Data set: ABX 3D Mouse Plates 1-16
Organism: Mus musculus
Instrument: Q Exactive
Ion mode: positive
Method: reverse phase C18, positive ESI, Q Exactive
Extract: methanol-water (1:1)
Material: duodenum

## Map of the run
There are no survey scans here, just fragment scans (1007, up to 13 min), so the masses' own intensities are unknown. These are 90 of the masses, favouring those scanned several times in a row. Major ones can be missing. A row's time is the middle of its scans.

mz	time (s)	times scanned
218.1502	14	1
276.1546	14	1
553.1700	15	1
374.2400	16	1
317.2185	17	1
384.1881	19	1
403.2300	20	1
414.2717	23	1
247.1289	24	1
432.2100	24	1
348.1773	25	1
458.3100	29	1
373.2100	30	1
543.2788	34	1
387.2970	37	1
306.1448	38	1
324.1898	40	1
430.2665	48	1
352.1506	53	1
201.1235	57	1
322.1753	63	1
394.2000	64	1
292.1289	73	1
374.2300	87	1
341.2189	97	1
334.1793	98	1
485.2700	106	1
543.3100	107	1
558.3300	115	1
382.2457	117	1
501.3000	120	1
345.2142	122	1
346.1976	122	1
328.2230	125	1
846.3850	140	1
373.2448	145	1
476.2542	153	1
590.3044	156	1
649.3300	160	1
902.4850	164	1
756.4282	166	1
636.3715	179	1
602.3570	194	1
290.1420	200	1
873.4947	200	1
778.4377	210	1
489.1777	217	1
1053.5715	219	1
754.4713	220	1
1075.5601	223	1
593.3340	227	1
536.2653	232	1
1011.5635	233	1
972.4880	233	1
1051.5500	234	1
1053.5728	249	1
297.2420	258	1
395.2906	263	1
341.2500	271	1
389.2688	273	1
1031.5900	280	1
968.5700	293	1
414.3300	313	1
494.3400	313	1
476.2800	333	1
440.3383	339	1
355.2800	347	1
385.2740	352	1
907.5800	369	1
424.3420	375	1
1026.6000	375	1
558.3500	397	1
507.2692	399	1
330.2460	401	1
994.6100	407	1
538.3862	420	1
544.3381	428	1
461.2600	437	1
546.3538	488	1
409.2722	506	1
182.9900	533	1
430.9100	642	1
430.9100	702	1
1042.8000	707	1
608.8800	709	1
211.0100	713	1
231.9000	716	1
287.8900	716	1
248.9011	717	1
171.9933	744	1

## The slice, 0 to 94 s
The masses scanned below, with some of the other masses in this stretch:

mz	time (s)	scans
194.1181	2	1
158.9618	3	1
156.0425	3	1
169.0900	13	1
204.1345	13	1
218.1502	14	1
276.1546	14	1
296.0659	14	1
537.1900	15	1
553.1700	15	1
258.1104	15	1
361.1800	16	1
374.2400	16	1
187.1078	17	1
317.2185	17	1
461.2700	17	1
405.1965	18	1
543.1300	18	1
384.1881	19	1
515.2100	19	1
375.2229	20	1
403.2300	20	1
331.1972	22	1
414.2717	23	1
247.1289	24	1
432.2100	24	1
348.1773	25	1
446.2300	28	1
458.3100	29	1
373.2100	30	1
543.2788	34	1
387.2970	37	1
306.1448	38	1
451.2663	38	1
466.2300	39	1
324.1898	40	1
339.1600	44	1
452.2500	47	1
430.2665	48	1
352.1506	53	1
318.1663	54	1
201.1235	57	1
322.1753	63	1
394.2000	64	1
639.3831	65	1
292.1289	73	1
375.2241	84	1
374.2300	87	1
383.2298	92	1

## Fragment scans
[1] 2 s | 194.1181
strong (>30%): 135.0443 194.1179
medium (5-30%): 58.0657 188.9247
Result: Tentatively (4-carboxyphenyl)methyl-trimethylazanium, C[N+](C)(C)Cc1ccc(C(=O)O)cc1 (C11H16NO2, [M]+).
Possible structures for C11H16NO2 [M]+ (probability):
  0.57 (4-carboxyphenyl)methyl-trimethylazanium, C[N+](C)(C)Cc1ccc(C(=O)O)cc1
  0.06 (3-carboxyphenyl)methyl-trimethylazanium, C[N+](C)(C)Cc1cccc(C(=O)O)c1
  0.37 other
Annotated peaks:
  194.1179 C11H16NO2+ (precursor)
  135.0443 C8H7O2+ loss of C3H9N
  58.0657 C3H8N+

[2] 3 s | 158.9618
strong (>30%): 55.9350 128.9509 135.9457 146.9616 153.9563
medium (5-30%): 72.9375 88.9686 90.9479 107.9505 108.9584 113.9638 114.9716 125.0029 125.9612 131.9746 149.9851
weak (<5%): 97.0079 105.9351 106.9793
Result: Reads as salt cluster ion.

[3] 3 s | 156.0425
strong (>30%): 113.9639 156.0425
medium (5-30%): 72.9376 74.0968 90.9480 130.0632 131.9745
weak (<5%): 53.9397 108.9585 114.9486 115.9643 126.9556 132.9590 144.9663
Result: Reads as inorganic or metal-containing ion. This scan alone may not settle the call.

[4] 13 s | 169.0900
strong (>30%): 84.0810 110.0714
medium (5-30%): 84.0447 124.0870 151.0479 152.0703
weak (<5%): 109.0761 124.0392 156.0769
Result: Unknown.

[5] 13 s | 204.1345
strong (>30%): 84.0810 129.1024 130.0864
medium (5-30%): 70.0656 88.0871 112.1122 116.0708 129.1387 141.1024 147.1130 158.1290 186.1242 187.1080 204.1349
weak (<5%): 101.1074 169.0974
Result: [M+H]+ of C8H17N3O3; probably GK dipeptide, NCCCCC(NC(=O)CN)C(=O)O or a near isomer. Class: Carboxylic acids and derivatives.
Annotated peaks:
  204.1349 C8H18N3O3+ (precursor)
  187.1080 C8H15N2O3+ loss of NH3
  186.1242 C8H16N3O2+ loss of H2O
  169.0974 C8H13N2O2+ loss of H2O + NH3
  158.1290 C7H16N3O+ loss of CH2O2
  147.1130 C6H15N2O2+ loss of C2H3NO
  141.1024 C7H13N2O+ loss of CH5NO2
  130.0864 C6H12NO2+ loss of C2H6N2O
  129.1387 C7H17N2+ loss of CHNO3
  116.0708 C5H10NO2+ loss of C3H8N2O
  112.1122 C7H14N+ loss of CH4N2O3
  101.1074 C5H13N2+
  88.0871 C3H10N3+
  84.0810 C5H10N+
  70.0656 C4H8N+

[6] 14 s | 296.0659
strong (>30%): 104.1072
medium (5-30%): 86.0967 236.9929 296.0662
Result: [M+K]+ of C8H20NO6P, probably Glycero-3-phosphocholine, C[N+](C)(C)CCOP(=O)([O-])OCC(O)CO.
Possible structures for C8H20NO6P [M+K]+ (probability):
  0.87 Glycero-3-phosphocholine, C[N+](C)(C)CCOP(=O)([O-])OCC(O)CO
  0.13 other
Annotated peaks:
  296.0662 C8H20KNO6P+ (precursor)
  236.9929 C5H11KO6P+ from *CCOP(=O)([O-])OCC(O)CO
  104.1072 C5H14NO+ choline
  86.0967 C5H12N+

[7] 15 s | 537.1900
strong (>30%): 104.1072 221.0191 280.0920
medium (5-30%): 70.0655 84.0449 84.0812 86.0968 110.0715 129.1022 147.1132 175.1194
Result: Low-mass fragments fit 147.1132 C6H15N2O2+, 110.0715 C5H8N3+, 104.1072 C5H14NO+, 86.0968 C5H12N+, 84.0812 C5H10N+, 84.0449 C4H6NO+, 70.0655 C4H8N+. Often a marker: 110.0715 (histidine immonium), 104.1072 (choline), 86.0968 (leucine or isoleucine immonium); isomers are possible.

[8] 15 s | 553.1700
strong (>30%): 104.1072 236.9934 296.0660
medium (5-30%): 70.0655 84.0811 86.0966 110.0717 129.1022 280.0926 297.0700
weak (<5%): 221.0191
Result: Elutes with scan 6, and together they fit one molecule, C8H20NO6P, as [M+K]+ there and [2M+K]+ here. Going by this scan only: Low-mass fragments fit 104.1072 C5H14NO+, 86.0966 C5H12N+, 84.0811 C5H10N+, 70.0655 C4H8N+. Often a marker: 104.1072 (choline); isomers are possible.

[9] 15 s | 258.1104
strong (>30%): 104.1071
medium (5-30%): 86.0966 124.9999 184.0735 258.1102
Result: Appears at about the same time as scan 6, and together they fit one molecule, C8H20NO6P, as [M+K]+ there and [M+H]+ here. C8H20NO6P, seen as [M+H]+. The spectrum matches Glycero-3-phosphocholine, C[N+](C)(C)CCOP(=O)([O-])OCC(O)CO (MSI level 2). Class: Glycerophospholipids.
Annotated peaks:
  258.1102 C8H21NO6P+ (precursor)
  184.0735 C5H15NO4P+ loss of C3H6O2
  124.9999 C2H6O4P+
  104.1071 C5H14NO+
  86.0966 C5H12N+

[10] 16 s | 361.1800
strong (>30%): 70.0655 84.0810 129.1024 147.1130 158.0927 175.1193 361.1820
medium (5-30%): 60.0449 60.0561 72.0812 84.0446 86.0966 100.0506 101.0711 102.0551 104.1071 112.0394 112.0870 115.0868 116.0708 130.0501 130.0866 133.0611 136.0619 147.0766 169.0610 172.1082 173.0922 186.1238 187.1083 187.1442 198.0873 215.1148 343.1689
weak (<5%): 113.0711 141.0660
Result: Neutral losses: H2O to 343.1689. Low-mass fragments fit 173.0922 C7H13N2O3+, 172.1082 C7H14N3O2+, 169.0610 C7H9N2O3+, 158.0927 C6H12N3O2+, 147.1130 C6H15N2O2+, 147.0766 C5H11N2O3+, 141.0660 C6H9N2O2+, 136.0619 C5H6N5+, 130.0866 C6H12NO2+, 130.0501 C5H8NO3+, 116.0708 C5H10NO2+, 115.0868 C5H11N2O+, 113.0711 C5H9N2O+, 112.0870 C5H10N3+, 112.0394 C5H6NO2+, 104.1071 C5H14NO+, 102.0551 C4H8NO2+, 101.0711 C4H9N2O+, 100.0506 C3H6N3O+, 86.0966 C5H12N+, 84.0810 C5H10N+, 84.0446 C4H6NO+, 72.0812 C4H10N+, 70.0655 C4H8N+, 60.0449 C2H6NO+. Often a marker: 136.0619 (protonated adenine), 104.1071 (choline), 86.0966 (leucine or isoleucine immonium); isomers are possible.

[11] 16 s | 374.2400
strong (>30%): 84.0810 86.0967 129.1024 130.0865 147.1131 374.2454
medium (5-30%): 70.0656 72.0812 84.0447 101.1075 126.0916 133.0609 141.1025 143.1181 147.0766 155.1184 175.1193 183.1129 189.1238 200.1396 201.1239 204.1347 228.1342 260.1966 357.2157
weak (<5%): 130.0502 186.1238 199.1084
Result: [M+H]+ of C16H31N5O5; a weak lead is asparagylleucyllysine, CC(C)CC(NC(=O)C(N)CC(N)=O)C(=O)NC(CCCCN)C(=O)O or something close to it. Class: Polypeptides.
Possible structures for C16H31N5O5 [M+H]+ (probability):
  0.21 asparagylleucyllysine, CC(C)CC(NC(=O)C(N)CC(N)=O)C(=O)NC(CCCCN)C(=O)O
  0.07 asparagylisoleucyllysine, CCC(C)C(NC(=O)C(N)CC(N)=O)C(=O)NC(CCCCN)C(=O)O
  0.72 other
Annotated peaks:
  260.1966 C12H26N3O3+
  228.1342 C10H18N3O3+
  204.1347 C8H18N3O3+
  201.1239 C9H17N2O3+
  200.1396 C9H18N3O2+
  199.1084 C9H15N2O3+
  189.1238 C8H17N2O3+
  186.1238 C8H16N3O2+
  183.1129 C9H15N2O2+
  175.1193 C6H15N4O2+
  155.1184 C8H15N2O+
  147.1131 C6H15N2O2+
  147.0766 C5H11N2O3+
  143.1181 C7H15N2O+
  141.1025 C7H13N2O+
  133.0609 C4H9N2O3+
  130.0865 C6H12NO2+
  130.0502 C5H8NO3+
  126.0916 C7H12NO+
  101.1075 C5H13N2+
  86.0967 C5H12N+
  84.0810 C5H10N+
  84.0447 C4H6NO+
  72.0812 C4H10N+
  70.0656 C4H8N+

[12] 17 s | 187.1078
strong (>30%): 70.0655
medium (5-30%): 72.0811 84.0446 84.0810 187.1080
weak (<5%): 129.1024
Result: Appears at about the same time as scan 5, and the two masses fit one molecule, C8H17N3O3, as [M+H]+ there and [M+H-NH3]+ here. So this ion is probably C8H15N2O3+.
Possible structures for C8H14N2O3 [M+H]+ (probability):
  0.38 H-pro-ala-oh, CC(NC(=O)C1CCCN1)C(=O)O
  0.62 other
Annotated peaks:
  187.1080 C8H15N2O3+ (precursor)
  84.0810 C5H10N+
  84.0446 C4H6NO+
  72.0811 C4H10N+
  70.0655 C4H8N+

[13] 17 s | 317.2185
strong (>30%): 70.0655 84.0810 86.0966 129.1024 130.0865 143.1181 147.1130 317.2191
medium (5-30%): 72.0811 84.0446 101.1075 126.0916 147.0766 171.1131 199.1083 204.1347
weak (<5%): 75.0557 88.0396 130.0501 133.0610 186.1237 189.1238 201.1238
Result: Likely formula C14H28N4O4 ([M+H]+, ion C14H29N4O4+). Class: Polypeptides.
Possible structures for C14H28N4O4 [M+H]+ (probability):
  0.09 leucylglycyllysine, CC(C)CC(N)C(=O)NCC(=O)NC(CCCCN)C(=O)O
  0.07 isoleucylglycyllysine, CCC(C)C(N)C(=O)NCC(=O)NC(CCCCN)C(=O)O
  0.04 glycylisoleucyllysine, CCC(C)C(NC(=O)CN)C(=O)NC(CCCCN)C(=O)O
  0.80 other
Annotated peaks:
  317.2191 C14H29N4O4+ (precursor)
  204.1347 C8H18N3O3+
  201.1238 C9H17N2O3+
  199.1083 C9H15N2O3+
  189.1238 C8H17N2O3+
  186.1237 C8H16N3O2+
  171.1131 C8H15N2O2+
  147.1130 C6H15N2O2+
  147.0766 C5H11N2O3+
  143.1181 C7H15N2O+
  133.0610 C4H9N2O3+
  130.0865 C6H12NO2+
  130.0501 C5H8NO3+
  126.0916 C7H12NO+
  101.1075 C5H13N2+
  88.0396 C3H6NO2+
  86.0966 C5H12N+
  84.0810 C5H10N+
  84.0446 C4H6NO+
  75.0557 C2H7N2O+
  72.0811 C4H10N+
  70.0655 C4H8N+

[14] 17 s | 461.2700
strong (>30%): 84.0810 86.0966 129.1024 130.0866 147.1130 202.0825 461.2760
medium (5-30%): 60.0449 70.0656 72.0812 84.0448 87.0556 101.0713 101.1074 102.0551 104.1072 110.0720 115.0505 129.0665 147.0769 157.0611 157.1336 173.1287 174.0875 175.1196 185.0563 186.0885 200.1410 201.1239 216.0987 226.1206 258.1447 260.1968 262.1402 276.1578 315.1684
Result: Low-mass fragments fit 174.0875 C6H12N3O3+, 173.1287 C8H17N2O2+, 157.1336 C8H17N2O+, 157.0611 C6H9N2O3+, 147.1130 C6H15N2O2+, 147.0769 C5H11N2O3+, 130.0866 C6H12NO2+, 115.0505 C4H7N2O2+, 104.1072 C5H14NO+, 102.0551 C4H8NO2+, 101.1074 C5H13N2+, 101.0713 C4H9N2O+, 87.0556 C3H7N2O+, 86.0966 C5H12N+, 84.0810 C5H10N+, 84.0448 C4H6NO+, 72.0812 C4H10N+, 70.0656 C4H8N+, 60.0449 C2H6NO+. Often a marker: 86.0966 (leucine or isoleucine immonium), 84.0810 (lysine or pipecolate immonium), 70.0656 (proline immonium); isomers are possible.

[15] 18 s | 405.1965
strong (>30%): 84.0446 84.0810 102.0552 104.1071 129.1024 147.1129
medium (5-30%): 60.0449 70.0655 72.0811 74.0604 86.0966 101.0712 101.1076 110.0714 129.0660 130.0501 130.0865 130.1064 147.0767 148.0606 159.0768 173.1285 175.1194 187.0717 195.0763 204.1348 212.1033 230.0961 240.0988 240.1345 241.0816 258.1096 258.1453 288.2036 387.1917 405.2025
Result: Likely formula C16H28N4O8 ([M+H]+, ion C16H29N4O8+).
Possible structures for C16H28N4O8 [M+H]+ (probability):
  0.11 glutamylglutamyllysine, NCCCCC(NC(=O)C(CCC(=O)O)NC(=O)C(N)CCC(=O)O)C(=O)O
  0.89 other
Annotated peaks:
  405.2025 C16H29N4O8+ (precursor)
  258.1453 C11H20N3O4+
  258.1096 C10H16N3O5+
  241.0816 C10H13N2O5+
  240.1345 C11H18N3O3+
  240.0988 C10H14N3O4+
  212.1033 C9H14N3O3+
  204.1348 C8H18N3O3+
  195.0763 C9H11N2O3+
  187.0717 C7H11N2O4+
  175.1194 C6H15N4O2+
  173.1285 C8H17N2O2+
  159.0768 C6H11N2O3+
  148.0606 C5H10NO4+
  147.1129 C6H15N2O2+
  147.0767 C5H11N2O3+
  130.0865 C6H12NO2+
  130.0501 C5H8NO3+
  129.0660 C5H9N2O2+
  110.0714 C5H8N3+
  104.1071 C5H14NO+
  102.0552 C4H8NO2+
  101.1076 C5H13N2+
  101.0712 C4H9N2O+
  86.0966 C5H12N+
  84.0810 C5H10N+
  84.0446 C4H6NO+
  74.0604 C3H8NO+
  72.0811 C4H10N+
  70.0655 C4H8N+
  60.0449 C2H6NO+

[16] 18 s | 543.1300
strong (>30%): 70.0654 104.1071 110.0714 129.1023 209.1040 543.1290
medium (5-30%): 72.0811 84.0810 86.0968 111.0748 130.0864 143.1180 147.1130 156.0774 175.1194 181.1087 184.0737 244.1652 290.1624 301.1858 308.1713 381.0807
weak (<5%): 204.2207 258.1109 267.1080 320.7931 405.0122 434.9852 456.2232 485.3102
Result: Low-mass fragments fit 147.1130 C6H15N2O2+, 143.1180 C7H15N2O+, 130.0864 C6H12NO2+, 110.0714 C5H8N3+, 104.1071 C5H14NO+, 86.0968 C5H12N+, 84.0810 C5H10N+, 72.0811 C4H10N+, 70.0654 C4H8N+. Often a marker: 110.0714 (histidine immonium), 104.1071 (choline), 84.0810 (lysine or pipecolate immonium); isomers are possible.

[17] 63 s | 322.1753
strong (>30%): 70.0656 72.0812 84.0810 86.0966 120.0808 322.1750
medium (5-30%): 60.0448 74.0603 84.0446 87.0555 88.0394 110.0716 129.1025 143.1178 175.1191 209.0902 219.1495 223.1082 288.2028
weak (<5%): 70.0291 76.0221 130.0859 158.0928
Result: Tentative composition C14H25N3NaO4+. This scan alone may not settle the call.
Possible structures for C14H25N3O4 [M+Na]+ (probability):
  0.14 Leu-Ala-Pro, CC(C)CC(N)C(=O)NC(C)C(=O)N1CCCC1C(=O)O
  0.06 Ile-Ala-Pro, CCC(C)C(N)C(=O)NC(C)C(=O)N1CCCC1C(=O)O
  0.80 other
Annotated peaks:
  322.1750 C14H25N3NaO4+ (precursor)
  223.1082 C11H15N2O3+
  219.1495 C13H19N2O+
  209.0902 C8H14N2NaO3+
  158.0928 C6H12N3O2+
  143.1178 C7H15N2O+
  130.0859 C6H12NO2+
  120.0808 C8H10N+
  110.0716 C5H8N3+
  88.0394 C3H6NO2+
  87.0555 C3H7N2O+
  86.0966 C5H12N+
  84.0810 C5H10N+
  84.0446 C4H6NO+
  74.0603 C3H8NO+
  72.0812 C4H10N+
  70.0656 C4H8N+
  70.0291 C3H4NO+
  60.0448 C2H6NO+

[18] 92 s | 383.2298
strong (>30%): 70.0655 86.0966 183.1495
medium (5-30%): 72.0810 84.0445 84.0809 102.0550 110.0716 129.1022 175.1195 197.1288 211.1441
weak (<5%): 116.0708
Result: Tentative composition C18H31N4O5+. Another ion of the same compound would help confirm this.
Annotated peaks:
  211.1441 C11H19N2O2+
  197.1288 C10H17N2O2+
  183.1495 C10H19N2O+
  175.1195 C6H15N4O2+
  116.0708 C5H10NO2+
  110.0716 C5H8N3+
  102.0550 C4H8NO2+
  86.0966 C5H12N+
  84.0809 C5H10N+
  84.0445 C4H6NO+
  72.0810 C4H10N+
  70.0655 C4H8N+

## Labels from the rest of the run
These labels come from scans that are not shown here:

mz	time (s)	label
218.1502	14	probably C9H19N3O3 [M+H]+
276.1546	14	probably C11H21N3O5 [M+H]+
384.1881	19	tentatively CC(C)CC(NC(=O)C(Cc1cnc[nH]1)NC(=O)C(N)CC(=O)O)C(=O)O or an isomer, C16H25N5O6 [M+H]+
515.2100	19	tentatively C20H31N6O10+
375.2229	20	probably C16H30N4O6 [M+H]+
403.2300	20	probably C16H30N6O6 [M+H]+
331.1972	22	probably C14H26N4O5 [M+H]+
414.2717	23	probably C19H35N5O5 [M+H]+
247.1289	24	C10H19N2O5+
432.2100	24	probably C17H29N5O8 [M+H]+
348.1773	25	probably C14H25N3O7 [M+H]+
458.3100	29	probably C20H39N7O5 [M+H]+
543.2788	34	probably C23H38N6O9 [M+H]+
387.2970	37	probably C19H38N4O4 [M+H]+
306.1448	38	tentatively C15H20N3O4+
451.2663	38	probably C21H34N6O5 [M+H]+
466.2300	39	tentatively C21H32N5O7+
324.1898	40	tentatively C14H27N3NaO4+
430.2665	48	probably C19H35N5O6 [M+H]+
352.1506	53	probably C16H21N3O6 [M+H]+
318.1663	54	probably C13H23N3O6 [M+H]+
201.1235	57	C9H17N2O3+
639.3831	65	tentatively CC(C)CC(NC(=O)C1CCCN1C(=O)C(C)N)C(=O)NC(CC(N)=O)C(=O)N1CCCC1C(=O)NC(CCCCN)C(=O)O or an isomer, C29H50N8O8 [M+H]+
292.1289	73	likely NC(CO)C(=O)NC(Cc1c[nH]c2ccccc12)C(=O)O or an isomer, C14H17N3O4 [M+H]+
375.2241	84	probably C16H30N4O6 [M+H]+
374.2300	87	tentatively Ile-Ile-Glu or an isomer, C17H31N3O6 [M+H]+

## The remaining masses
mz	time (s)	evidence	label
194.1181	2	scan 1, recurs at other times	tentatively (4-carboxyphenyl)methyl-trimethylazanium, C11H16NO2 [M]+, usually a lab contaminant (perhaps background, or a peak's tail)
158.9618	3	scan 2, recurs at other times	probably a salt cluster ion (perhaps background, or a peak's tail)
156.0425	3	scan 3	probably an inorganic or metal-containing ion
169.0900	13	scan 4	unknown
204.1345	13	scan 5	likely GK dipeptide or an isomer, C8H17N3O3 [M+H]+
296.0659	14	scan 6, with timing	probably [M+K]+ of the molecule that gives 258.1104 (putatively Glycero-3-phosphocholine)
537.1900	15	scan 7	unknown
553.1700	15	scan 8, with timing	probably [2M+K]+ of the molecule that gives 258.1104 (putatively Glycero-3-phosphocholine)
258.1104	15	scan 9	putatively Glycero-3-phosphocholine, C8H20NO6P [M+H]+
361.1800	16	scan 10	unknown
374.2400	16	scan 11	tentatively asparagylleucyllysine or an isomer, C16H31N5O5 [M+H]+
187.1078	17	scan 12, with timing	probably [M+H-NH3]+ of the molecule that gives 204.1345 (likely GK dipeptide or an isomer)
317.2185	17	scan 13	probably C14H28N4O4 [M+H]+
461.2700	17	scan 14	unknown
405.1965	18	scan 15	probably C16H28N4O8 [M+H]+
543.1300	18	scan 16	unknown
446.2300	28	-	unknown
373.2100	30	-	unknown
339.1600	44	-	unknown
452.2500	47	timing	probably [M+Na]+ of the molecule that gives 430.2665 (C19H35N5O6)
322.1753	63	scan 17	tentatively C14H25N3NaO4+
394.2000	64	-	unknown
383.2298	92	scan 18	tentatively C18H31N4O5+

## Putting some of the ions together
- At 13 s, 2 masses probably come from one molecule, likely GK dipeptide or an isomer (C8H17N3O3): 204.1345 [M+H]+ and 187.1078 [M+H-NH3]+.
- At 15 s, 3 masses probably come from one molecule, putatively Glycero-3-phosphocholine (C8H20NO6P): 258.1104 [M+H]+, 296.0659 [M+K]+ and 553.1700 [2M+K]+.
- At 48 s, 2 masses probably come from one molecule, C19H35N5O6: 430.2665 [M+H]+ and 452.2500 [M+Na]+.